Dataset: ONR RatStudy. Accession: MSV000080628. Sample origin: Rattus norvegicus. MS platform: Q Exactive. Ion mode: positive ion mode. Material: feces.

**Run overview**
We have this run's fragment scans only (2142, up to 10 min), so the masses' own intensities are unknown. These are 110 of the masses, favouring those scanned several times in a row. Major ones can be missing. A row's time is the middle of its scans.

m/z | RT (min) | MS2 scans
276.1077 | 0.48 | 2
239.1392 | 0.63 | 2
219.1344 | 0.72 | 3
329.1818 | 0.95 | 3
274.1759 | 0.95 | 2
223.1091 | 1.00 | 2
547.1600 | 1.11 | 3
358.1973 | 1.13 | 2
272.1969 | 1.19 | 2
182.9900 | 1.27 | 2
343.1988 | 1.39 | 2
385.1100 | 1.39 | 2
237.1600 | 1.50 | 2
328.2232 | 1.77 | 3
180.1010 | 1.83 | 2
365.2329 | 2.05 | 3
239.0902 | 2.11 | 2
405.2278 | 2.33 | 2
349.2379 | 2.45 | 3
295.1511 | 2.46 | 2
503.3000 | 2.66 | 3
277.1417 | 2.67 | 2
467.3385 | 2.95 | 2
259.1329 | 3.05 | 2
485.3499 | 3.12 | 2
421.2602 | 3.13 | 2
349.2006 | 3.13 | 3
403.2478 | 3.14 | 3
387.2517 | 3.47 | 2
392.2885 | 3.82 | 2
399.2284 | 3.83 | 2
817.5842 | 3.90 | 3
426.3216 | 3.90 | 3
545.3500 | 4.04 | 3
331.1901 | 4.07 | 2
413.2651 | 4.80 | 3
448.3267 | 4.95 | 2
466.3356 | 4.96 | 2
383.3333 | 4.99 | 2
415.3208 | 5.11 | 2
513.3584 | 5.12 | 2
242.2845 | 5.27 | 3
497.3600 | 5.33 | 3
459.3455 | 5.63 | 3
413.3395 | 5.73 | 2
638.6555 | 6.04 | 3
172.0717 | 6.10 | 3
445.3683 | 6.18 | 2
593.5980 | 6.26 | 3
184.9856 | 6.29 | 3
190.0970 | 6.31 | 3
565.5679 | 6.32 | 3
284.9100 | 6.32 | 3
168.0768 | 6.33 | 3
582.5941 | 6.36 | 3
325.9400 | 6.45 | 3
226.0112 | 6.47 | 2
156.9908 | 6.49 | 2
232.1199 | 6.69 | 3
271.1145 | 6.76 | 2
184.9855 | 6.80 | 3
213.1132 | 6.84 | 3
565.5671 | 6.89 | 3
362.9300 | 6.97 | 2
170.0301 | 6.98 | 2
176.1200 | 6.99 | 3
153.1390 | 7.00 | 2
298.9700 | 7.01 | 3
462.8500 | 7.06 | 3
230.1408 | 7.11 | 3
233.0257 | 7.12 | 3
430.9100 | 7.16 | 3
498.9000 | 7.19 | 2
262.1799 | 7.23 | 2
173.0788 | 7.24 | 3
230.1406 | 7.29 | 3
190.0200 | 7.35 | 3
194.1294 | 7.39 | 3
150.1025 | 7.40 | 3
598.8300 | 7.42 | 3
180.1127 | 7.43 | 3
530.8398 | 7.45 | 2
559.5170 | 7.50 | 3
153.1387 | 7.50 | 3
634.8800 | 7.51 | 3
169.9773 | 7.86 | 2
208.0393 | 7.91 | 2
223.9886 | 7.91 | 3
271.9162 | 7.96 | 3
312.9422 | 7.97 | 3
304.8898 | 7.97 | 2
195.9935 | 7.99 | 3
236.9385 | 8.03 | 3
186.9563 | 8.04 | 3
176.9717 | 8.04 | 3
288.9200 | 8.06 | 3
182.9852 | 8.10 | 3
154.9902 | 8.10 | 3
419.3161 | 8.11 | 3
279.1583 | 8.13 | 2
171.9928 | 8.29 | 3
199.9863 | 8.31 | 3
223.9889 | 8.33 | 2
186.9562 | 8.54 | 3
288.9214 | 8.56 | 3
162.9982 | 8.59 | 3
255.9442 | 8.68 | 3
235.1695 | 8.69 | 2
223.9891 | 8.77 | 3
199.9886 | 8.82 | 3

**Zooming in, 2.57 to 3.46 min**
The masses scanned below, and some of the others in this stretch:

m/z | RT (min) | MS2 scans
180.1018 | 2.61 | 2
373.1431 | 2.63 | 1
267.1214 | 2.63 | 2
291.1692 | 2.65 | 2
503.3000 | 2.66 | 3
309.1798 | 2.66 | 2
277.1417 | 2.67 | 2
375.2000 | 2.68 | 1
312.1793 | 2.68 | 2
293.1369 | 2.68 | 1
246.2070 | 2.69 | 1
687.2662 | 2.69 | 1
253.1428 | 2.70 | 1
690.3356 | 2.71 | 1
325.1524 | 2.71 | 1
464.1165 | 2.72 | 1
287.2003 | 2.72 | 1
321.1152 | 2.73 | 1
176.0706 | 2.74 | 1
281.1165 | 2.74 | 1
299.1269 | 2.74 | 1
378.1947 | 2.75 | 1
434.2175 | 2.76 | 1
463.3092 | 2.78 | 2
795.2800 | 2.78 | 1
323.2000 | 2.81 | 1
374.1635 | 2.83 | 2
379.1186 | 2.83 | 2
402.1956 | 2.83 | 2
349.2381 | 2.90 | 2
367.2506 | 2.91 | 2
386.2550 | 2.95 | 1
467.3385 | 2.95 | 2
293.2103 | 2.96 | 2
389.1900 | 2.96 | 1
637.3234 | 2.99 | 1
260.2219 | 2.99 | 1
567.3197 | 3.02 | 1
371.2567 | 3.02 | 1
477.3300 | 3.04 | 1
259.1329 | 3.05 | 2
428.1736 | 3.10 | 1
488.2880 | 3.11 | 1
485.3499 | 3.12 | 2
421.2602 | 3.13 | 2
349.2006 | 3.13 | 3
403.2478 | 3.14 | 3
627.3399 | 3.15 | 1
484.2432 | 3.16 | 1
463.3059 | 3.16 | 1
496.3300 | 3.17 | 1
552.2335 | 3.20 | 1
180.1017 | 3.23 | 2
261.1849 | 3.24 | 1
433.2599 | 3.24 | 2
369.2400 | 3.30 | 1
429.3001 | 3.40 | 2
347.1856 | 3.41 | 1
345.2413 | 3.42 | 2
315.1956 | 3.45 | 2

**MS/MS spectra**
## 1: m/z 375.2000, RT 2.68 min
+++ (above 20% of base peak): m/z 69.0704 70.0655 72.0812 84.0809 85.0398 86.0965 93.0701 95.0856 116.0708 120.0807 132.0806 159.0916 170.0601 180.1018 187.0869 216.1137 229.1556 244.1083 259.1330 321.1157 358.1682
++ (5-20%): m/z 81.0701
Small ions: 159.0916 C10H11N2+, 132.0806 C9H10N+, 120.0807 C8H10N+, 116.0708 C5H10NO2+, 95.0856 C7H11+, 93.0701 C7H9+, 86.0965 C5H12N+, 85.0398 C3H5N2O+, 84.0809 C5H10N+, 81.0701 C6H9+, 72.0812 C4H10N+, 70.0655 C4H8N+, 69.0704 C5H9+. Often a marker: 159.0916 (tryptophan immonium), 120.0807 (phenylalanine immonium), 86.0965 (leucine or isoleucine immonium); isomers are possible.

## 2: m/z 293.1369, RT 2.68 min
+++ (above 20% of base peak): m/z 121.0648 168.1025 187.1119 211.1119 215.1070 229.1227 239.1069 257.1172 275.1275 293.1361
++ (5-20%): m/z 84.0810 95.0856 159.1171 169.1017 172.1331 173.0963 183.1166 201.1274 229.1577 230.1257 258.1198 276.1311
Precursor loses H2O to 275.1275. Small ions: 169.1017 C13H13+, 159.1171 C12H15+, 95.0856 C7H11+, 84.0810 C5H10N+.

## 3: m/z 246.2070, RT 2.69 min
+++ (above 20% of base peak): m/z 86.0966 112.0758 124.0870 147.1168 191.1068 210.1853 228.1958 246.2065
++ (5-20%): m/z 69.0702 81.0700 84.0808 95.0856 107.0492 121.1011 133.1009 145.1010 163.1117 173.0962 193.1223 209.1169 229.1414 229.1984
Likely formula C13H27NO3 ([M+H]+, ion C13H28NO3+).
Peaks: 69.0702 C5H9+ | 81.0700 C6H9+ | 84.0808 C5H10N+ | 86.0966 C5H12N+ | 95.0856 C7H11+ | 107.0492 C7H7O+ | 112.0758 C6H10NO+ | 121.1011 C9H13+ | 133.1009 C10H13+ | 147.1168 C11H15+ | 210.1853 C13H24NO+ (2 H2O lost) | 228.1958 C13H26NO2+ (H2O lost) | 246.2065 C13H28NO3+ (precursor)

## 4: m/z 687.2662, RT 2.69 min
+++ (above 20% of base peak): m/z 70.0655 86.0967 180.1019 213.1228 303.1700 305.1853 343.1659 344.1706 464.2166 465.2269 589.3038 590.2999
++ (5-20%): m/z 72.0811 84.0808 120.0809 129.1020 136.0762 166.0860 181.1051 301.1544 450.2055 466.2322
Ion formula probably C33H43N4O10S+.
Peaks: 70.0655 C4H8N+ | 72.0811 C4H10N+ | 84.0808 C5H10N+ | 86.0967 C5H12N+ | 120.0809 C8H10N+ | 129.1020 C6H13N2O+ | 136.0762 C8H10NO+ | 166.0860 C9H12NO2+ | 180.1019 C10H14NO2+ | 213.1228 C10H17N2O3+ | 303.1700 C17H23N2O3+ | 305.1853 C17H25N2O3+ | 589.3038 C33H41N4O6+ (H2O4S lost)

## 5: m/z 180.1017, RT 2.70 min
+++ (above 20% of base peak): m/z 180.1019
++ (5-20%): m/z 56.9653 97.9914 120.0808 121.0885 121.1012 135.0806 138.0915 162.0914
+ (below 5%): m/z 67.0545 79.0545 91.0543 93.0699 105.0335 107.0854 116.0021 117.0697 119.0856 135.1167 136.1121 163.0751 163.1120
Ion formula C10H14NO2+; adduct and structure open.
Peaks: 67.0545 C5H7+ | 79.0545 C6H7+ | 91.0543 C7H7+ (C3H7NO2 lost) | 93.0699 C7H9+ (C3H5NO2 lost) | 105.0335 C7H5O+ (C3H9NO lost) | 107.0854 C8H11+ (C2H3NO2 lost) | 117.0697 C9H9+ (CH5NO2 lost) | 119.0856 C9H11+ (CH3NO2 lost) | 120.0808 C8H10N+ (C2H4O2 lost) | 121.0885 C8H11N+• | 121.1012 C9H13+ (CHNO2 lost) | 135.0806 C9H11O+ (CH3NO lost) | 136.1121 C9H14N+ (CO2 lost) | 138.0915 C8H12NO+ (C2H2O lost) | 162.0914 C10H12NO+ (H2O lost) | 163.0751 C10H11O2+ (NH3 lost) | 180.1019 C10H14NO2+ (precursor)

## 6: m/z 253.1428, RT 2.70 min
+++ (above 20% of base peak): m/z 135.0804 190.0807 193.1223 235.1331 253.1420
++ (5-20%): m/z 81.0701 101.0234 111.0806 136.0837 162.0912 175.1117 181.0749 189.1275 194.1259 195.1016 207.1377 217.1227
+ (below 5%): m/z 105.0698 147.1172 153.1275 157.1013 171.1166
Likely formula C14H20O4 ([M+H]+, ion C14H21O4+).
Peaks: 81.0701 C6H9+ | 101.0234 C4H5O3+ | 105.0698 C8H9+ | 111.0806 C7H11O+ | 135.0804 C9H11O+ | 147.1172 C11H15+ | 153.1275 C10H17O+ | 157.1013 C12H13+ | 171.1166 C13H15+ | 175.1117 C12H15O+ (C2H6O3 lost) | 189.1275 C13H17O+ (CH2O2 + H2O lost) | 193.1223 C12H17O2+ (C2H4O2 lost) | 195.1016 C11H15O3+ (C3H6O lost) | 207.1377 C13H19O2+ (CH2O2 lost) | 217.1227 C14H17O2+ (2 H2O lost) | 235.1331 C14H19O3+ (H2O lost) | 253.1420 C14H21O4+ (precursor)

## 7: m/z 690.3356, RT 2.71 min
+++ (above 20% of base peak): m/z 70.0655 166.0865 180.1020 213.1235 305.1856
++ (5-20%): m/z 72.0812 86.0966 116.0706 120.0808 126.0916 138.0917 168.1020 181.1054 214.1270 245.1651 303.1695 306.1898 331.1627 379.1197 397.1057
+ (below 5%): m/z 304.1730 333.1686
Likely formula C30H51N5O11S ([M+H]+, ion C30H52N5O11S+). This scan alone may not settle the call.
Possible structures for C30H51N5O11S [M+H]+ (probability): CSCCC(NCC(=O)C(O)C(O)C(O)CO)C(=O)NC(C)C(=O)NC(CC(C)C)C(=O)N1CCCC1C(=O)N1CCCC1C(=O)O (in silico) 0.15 | other 0.85
Peaks: 70.0655 C4H8N+ | 72.0812 C4H10N+ | 86.0966 C5H12N+ | 116.0706 C5H10NO2+ | 120.0808 C8H10N+ | 126.0916 C7H12NO+ | 138.0917 C8H12NO+ | 166.0865 C9H12NO2+ | 168.1020 C9H14NO2+ | 180.1020 C10H14NO2+ | 213.1235 C10H17N2O3+ | 245.1651 C15H21N2O+ | 303.1695 C17H23N2O3+ | 305.1856 C17H25N2O3+ | 331.1627 C13H23N4O6+ | 397.1057 C17H21N2O7S+

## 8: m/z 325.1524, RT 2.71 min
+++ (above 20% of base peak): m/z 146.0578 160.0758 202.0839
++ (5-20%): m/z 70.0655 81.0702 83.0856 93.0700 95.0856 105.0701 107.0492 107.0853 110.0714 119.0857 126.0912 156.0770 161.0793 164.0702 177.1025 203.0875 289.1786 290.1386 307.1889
Ion formula probably C17H22N2NaO3+. This ion alone may not settle the call.
Peaks: 70.0655 C4H8N+ | 81.0702 C6H9+ | 83.0856 C6H11+ | 93.0700 C7H9+ | 95.0856 C7H11+ | 105.0701 C8H9+ | 107.0492 C7H7O+ | 107.0853 C8H11+ | 119.0857 C9H11+ | 126.0912 C7H12NO+ | 146.0578 C7H9NNaO+ | 160.0758 C10H10NO+ | 164.0702 C9H10NO2+ | 177.1025 C10H13N2O+ | 202.0839 C10H13NNaO2+

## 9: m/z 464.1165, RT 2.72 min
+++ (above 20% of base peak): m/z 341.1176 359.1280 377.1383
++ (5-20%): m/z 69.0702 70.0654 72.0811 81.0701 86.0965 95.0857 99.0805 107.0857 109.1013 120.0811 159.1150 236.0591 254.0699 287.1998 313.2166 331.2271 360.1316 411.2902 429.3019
Small ions: 120.0811 C8H10N+, 109.1013 C8H13+, 107.0857 C8H11+, 95.0857 C7H11+, 86.0965 C5H12N+, 81.0701 C6H9+, 72.0811 C4H10N+, 70.0654 C4H8N+, 69.0702 C5H9+. Often a marker: 86.0965 (leucine or isoleucine immonium); isomers are possible. Candidate ion formulas, none certain: C25H22NO6S+ 0.11.

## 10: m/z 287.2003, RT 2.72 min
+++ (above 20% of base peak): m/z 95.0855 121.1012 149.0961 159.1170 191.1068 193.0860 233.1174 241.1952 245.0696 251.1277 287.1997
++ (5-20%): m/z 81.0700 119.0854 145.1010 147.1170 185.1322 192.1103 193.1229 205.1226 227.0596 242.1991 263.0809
Likely formula C19H26O2 ([M+H]+, ion C19H27O2+).
Peaks: 81.0700 C6H9+ | 95.0855 C7H11+ | 119.0854 C9H11+ | 121.1012 C9H13+ | 145.1010 C11H13+ | 147.1170 C11H15+ | 149.0961 C10H13O+ | 159.1170 C12H15+ | 185.1322 C14H17+ | 191.1068 C12H15O2+ (C7H12 lost) | 193.1229 C12H17O2+ (C7H10 lost) | 205.1226 C13H17O2+ (C6H10 lost) | 241.1952 C18H25+ (CH2O2 lost) | 287.1997 C19H27O2+ (precursor)

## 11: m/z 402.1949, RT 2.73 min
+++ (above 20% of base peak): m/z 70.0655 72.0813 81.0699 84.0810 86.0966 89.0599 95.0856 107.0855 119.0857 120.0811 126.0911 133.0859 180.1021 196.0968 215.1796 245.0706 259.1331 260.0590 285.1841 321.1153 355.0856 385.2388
Small ions: 120.0811 C8H10N+, 119.0857 C9H11+, 107.0855 C8H11+, 95.0856 C7H11+, 89.0599 C4H9O2+, 86.0966 C5H12N+, 84.0810 C5H10N+, 81.0699 C6H9+, 72.0813 C4H10N+, 70.0655 C4H8N+. Often a marker: 120.0811 (phenylalanine immonium), 89.0599 (polyethylene glycol unit), 86.0966 (leucine or isoleucine immonium); isomers are possible. Candidate ion formulas, none certain: C19H32NO6S+ 0.41.

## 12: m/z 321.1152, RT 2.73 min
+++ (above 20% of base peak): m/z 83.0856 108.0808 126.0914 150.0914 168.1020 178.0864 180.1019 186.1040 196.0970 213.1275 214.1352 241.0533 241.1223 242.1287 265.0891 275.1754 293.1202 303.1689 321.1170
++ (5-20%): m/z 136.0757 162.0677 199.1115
Precursor loses CO to 293.1202. Small ions: 108.0808 C7H10N+, 83.0856 C6H11+.

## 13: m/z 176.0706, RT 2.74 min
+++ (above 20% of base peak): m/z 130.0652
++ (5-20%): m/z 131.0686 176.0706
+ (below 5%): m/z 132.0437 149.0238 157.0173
Tentatively Indole-3-acetic acid, O=C(O)Cc1c[nH]c2ccccc12 (C10H9NO2, [M+H]+). Likely class: Indoles and derivatives.
Possible structures for C10H9NO2 [M+H]+ (probability): Indole-3-acetic acid, O=C(O)Cc1c[nH]c2ccccc12 0.69 | other 0.31
Peaks: 130.0652 C9H8N+ (CH2O2 lost) | 176.0706 C10H10NO2+ (precursor)

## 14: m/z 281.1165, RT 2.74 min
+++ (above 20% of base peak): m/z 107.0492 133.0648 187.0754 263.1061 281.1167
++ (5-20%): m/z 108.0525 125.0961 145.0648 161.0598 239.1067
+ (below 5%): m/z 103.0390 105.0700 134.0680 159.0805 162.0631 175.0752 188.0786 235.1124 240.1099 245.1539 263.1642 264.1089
Ion formula C18H17O3+; adduct and structure open.
Possible structures (probability): Enterolactone, O=C1OCC(Cc2cccc(O)c2)C1Cc1cccc(O)c1 as [M+H-H2O]+ 0.24 | O=CC(=Cc1ccc(O)cc1)CC=Cc1ccc(O)cc1 as [M+H]+ 0.09 | other 0.67
Peaks: 107.0492 C7H7O+ | 133.0648 C9H9O+ | 145.0648 C10H9O+ | 159.0805 C11H11O+ | 161.0598 C10H9O2+ | 187.0754 C12H11O2+ (C6H6O lost) | 239.1067 C16H15O2+ (C2H2O lost) | 263.1061 C18H15O2+ (H2O lost) | 281.1167 C18H17O3+ (precursor)

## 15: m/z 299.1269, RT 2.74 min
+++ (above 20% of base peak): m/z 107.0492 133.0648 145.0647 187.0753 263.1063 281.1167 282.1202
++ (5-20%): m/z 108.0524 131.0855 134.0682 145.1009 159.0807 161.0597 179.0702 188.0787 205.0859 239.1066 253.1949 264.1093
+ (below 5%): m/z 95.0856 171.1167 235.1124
[M+H]+ of C18H18O4. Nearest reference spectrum Enterolactone, O=C1OCC(Cc2cccc(O)c2)C1Cc1cccc(O)c1; the fit is partial, so an isomer is as likely.
Peaks: 107.0492 C7H7O+ | 133.0648 C9H9O+ | 145.0647 C10H9O+ | 159.0807 C11H11O+ | 161.0597 C10H9O2+ | 179.0702 C10H11O3+ | 187.0753 C12H11O2+ | 205.0859 C12H13O3+ (C6H6O lost) | 235.1124 C17H15O+ (CH2O2 + H2O lost) | 239.1066 C16H15O2+ (C2H4O2 lost) | 263.1063 C18H15O2+ (2 H2O lost) | 281.1167 C18H17O3+ (H2O lost)

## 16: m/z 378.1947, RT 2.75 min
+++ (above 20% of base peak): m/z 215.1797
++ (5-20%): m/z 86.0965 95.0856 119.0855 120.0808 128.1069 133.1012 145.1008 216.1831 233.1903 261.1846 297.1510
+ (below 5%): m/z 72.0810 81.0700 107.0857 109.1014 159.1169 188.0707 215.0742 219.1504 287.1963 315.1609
Small ions: 145.1008 C11H13+, 133.1012 C10H13+, 120.0808 C8H10N+, 119.0855 C9H11+, 95.0856 C7H11+, 86.0965 C5H12N+. Candidate ion formulas, none certain: C20H29ClN3O2+ 0.26.

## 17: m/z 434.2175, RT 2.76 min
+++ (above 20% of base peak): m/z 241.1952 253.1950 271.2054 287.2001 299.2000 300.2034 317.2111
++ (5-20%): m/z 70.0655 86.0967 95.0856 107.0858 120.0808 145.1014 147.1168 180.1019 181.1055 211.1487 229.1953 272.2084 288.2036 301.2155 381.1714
Small ions: 147.1168 C11H15+, 145.1014 C11H13+, 120.0808 C8H10N+, 107.0858 C8H11+, 95.0856 C7H11+, 86.0967 C5H12N+, 70.0655 C4H8N+.

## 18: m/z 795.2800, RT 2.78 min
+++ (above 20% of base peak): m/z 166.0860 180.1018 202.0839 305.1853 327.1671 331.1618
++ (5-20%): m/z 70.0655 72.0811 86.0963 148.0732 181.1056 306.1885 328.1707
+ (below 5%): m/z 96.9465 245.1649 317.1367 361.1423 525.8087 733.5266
Small ions: 86.0963 C5H12N+, 72.0811 C4H10N+, 70.0655 C4H8N+. Often a marker: 70.0655 (proline immonium); isomers are possible.

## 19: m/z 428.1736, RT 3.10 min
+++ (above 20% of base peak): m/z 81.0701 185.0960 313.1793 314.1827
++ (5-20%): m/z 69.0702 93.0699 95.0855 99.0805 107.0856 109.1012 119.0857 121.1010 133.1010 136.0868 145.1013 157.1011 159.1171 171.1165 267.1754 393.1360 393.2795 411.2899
Small ions: 171.1165 C13H15+, 159.1171 C12H15+, 157.1011 C12H13+, 145.1013 C11H13+, 136.0868 C7H10N3+, 133.1010 C10H13+, 121.1010 C9H13+, 119.0857 C9H11+, 109.1012 C8H13+, 107.0856 C8H11+, 95.0855 C7H11+, 93.0699 C7H9+, 81.0701 C6H9+, 69.0702 C5H9+. Candidate ion formulas, none certain: C23H27ClN3O3+ 0.08.

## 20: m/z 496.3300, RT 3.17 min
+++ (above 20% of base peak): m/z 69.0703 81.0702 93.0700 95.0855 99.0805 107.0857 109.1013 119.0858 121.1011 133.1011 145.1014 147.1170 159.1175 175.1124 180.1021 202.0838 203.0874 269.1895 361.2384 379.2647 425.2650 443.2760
Small ions: 159.1175 C12H15+, 147.1170 C11H15+, 145.1014 C11H13+, 133.1011 C10H13+, 121.1011 C9H13+, 119.0858 C9H11+, 109.1013 C8H13+, 107.0857 C8H11+, 95.0855 C7H11+, 93.0700 C7H9+, 81.0702 C6H9+, 69.0703 C5H9+. Candidate ion formulas, none certain: C27H46NO7+ 0.09.

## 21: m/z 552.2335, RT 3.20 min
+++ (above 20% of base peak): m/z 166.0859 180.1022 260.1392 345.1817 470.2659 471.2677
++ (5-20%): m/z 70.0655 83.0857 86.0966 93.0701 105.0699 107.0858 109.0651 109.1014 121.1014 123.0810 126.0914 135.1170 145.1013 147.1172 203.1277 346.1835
Small ions: 147.1172 C11H15+, 145.1013 C11H13+, 135.1170 C10H15+, 123.0810 C8H11O+, 121.1014 C9H13+, 109.1014 C8H13+, 109.0651 C7H9O+, 107.0858 C8H11+, 105.0699 C8H9+, 93.0701 C7H9+, 86.0966 C5H12N+, 83.0857 C6H11+, 70.0655 C4H8N+. Often a marker: 86.0966 (leucine or isoleucine immonium), 70.0655 (proline immonium); isomers are possible.

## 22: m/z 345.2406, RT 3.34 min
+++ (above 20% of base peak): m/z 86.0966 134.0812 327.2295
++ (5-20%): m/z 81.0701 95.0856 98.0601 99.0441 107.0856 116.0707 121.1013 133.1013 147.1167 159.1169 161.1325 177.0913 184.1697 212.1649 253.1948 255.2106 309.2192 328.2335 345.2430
Precursor loses H2O to 327.2295. Candidate ion formulas, none certain: C17H33N2O5+ 0.57. Top candidate: [M+H]+ of C17H32N2O5. Under C17H33N2O5+: fragments: 327.2295 C17H31N2O4+, 309.2192 C17H29N2O3+, 212.1649 C12H22NO2+, 184.1697 C11H22NO+, 177.0913 C11H13O2+, 161.1325 C12H17+, 159.1169 C12H15+, 147.1167 C11H15+, 134.0812 C5H12NO3+, 133.1013 C10H13+, 121.1013 C9H13+, 116.0707 C5H10NO2+, 107.0856 C8H11+, 99.0441 C5H7O2+, 98.0601 C5H8NO+, 95.0856 C7H11+, 86.0966 C5H12N+, 81.0701 C6H9+.

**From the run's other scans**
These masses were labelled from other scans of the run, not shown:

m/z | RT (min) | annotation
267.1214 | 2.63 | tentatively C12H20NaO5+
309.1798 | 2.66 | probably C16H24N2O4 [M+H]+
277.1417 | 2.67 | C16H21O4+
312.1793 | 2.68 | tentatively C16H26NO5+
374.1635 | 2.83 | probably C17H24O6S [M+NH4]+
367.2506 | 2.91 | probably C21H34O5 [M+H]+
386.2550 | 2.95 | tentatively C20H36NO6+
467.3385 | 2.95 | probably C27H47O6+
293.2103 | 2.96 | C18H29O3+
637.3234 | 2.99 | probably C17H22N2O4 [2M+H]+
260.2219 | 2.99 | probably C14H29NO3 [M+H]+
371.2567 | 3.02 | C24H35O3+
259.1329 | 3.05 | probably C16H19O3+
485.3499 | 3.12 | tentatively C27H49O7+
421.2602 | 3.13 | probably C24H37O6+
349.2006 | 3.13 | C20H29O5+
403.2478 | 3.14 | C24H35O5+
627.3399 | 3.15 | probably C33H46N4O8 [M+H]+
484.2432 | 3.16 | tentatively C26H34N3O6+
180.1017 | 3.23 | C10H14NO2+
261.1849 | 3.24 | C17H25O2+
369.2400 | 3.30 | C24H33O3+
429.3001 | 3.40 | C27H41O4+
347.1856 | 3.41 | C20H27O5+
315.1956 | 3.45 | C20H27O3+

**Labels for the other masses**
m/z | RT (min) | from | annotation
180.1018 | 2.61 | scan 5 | C10H14NO2+
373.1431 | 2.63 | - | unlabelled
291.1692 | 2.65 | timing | probably [M+H-H2O]+ of the molecule that gives 309.1798 (C16H24N2O4)
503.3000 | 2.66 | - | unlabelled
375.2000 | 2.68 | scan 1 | unlabelled
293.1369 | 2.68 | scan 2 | unlabelled
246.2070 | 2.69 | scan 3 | probably C13H27NO3 [M+H]+
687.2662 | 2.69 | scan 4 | tentatively C33H43N4O10S+
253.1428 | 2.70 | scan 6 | probably C14H20O4 [M+H]+
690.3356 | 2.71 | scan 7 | probably C30H51N5O11S [M+H]+
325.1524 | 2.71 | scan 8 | tentatively C17H22N2NaO3+
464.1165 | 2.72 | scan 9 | unlabelled
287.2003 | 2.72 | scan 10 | probably C19H26O2 [M+H]+
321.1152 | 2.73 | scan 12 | unlabelled
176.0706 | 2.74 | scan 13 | tentatively Indole-3-acetic acid, C10H9NO2 [M+H]+
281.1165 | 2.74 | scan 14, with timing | probably [M+H-H2O]+ of the molecule that gives 299.1269 (tentatively Enterolactone or an isomer)
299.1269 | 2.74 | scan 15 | tentatively Enterolactone or an isomer, C18H18O4 [M+H]+
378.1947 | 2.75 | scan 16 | unlabelled
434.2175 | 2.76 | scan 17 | unlabelled
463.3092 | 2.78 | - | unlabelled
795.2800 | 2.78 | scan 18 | unlabelled
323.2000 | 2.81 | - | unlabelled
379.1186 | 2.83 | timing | probably [M+Na]+ of the molecule that gives 374.1635 (C17H24O6S)
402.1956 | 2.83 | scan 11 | unlabelled
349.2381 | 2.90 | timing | probably [M+H-H2O]+ of the molecule that gives 367.2506 (C21H34O5)
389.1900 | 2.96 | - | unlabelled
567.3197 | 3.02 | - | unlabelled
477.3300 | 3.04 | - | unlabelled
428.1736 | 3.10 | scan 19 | unlabelled
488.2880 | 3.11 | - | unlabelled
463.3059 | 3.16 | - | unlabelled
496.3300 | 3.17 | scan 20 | unlabelled
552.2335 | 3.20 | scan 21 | unlabelled
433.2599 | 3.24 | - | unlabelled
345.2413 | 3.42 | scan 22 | unlabelled

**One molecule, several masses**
- At 2.66 min, 2 masses probably come from one molecule, C16H24N2O4: 309.1798 [M+H]+ and 291.1692 [M+H-H2O]+.
- At 2.74 min, 2 masses probably come from one molecule, tentatively Enterolactone or an isomer (C18H18O4): 299.1269 [M+H]+ and 281.1165 [M+H-H2O]+.
- At 2.83 min, 2 masses probably come from one molecule, C17H24O6S: 374.1635 [M+NH4]+ and 379.1186 [M+Na]+.
- At 2.91 min, 2 masses probably come from one molecule, C21H34O5: 367.2506 [M+H]+ and 349.2381 [M+H-H2O]+.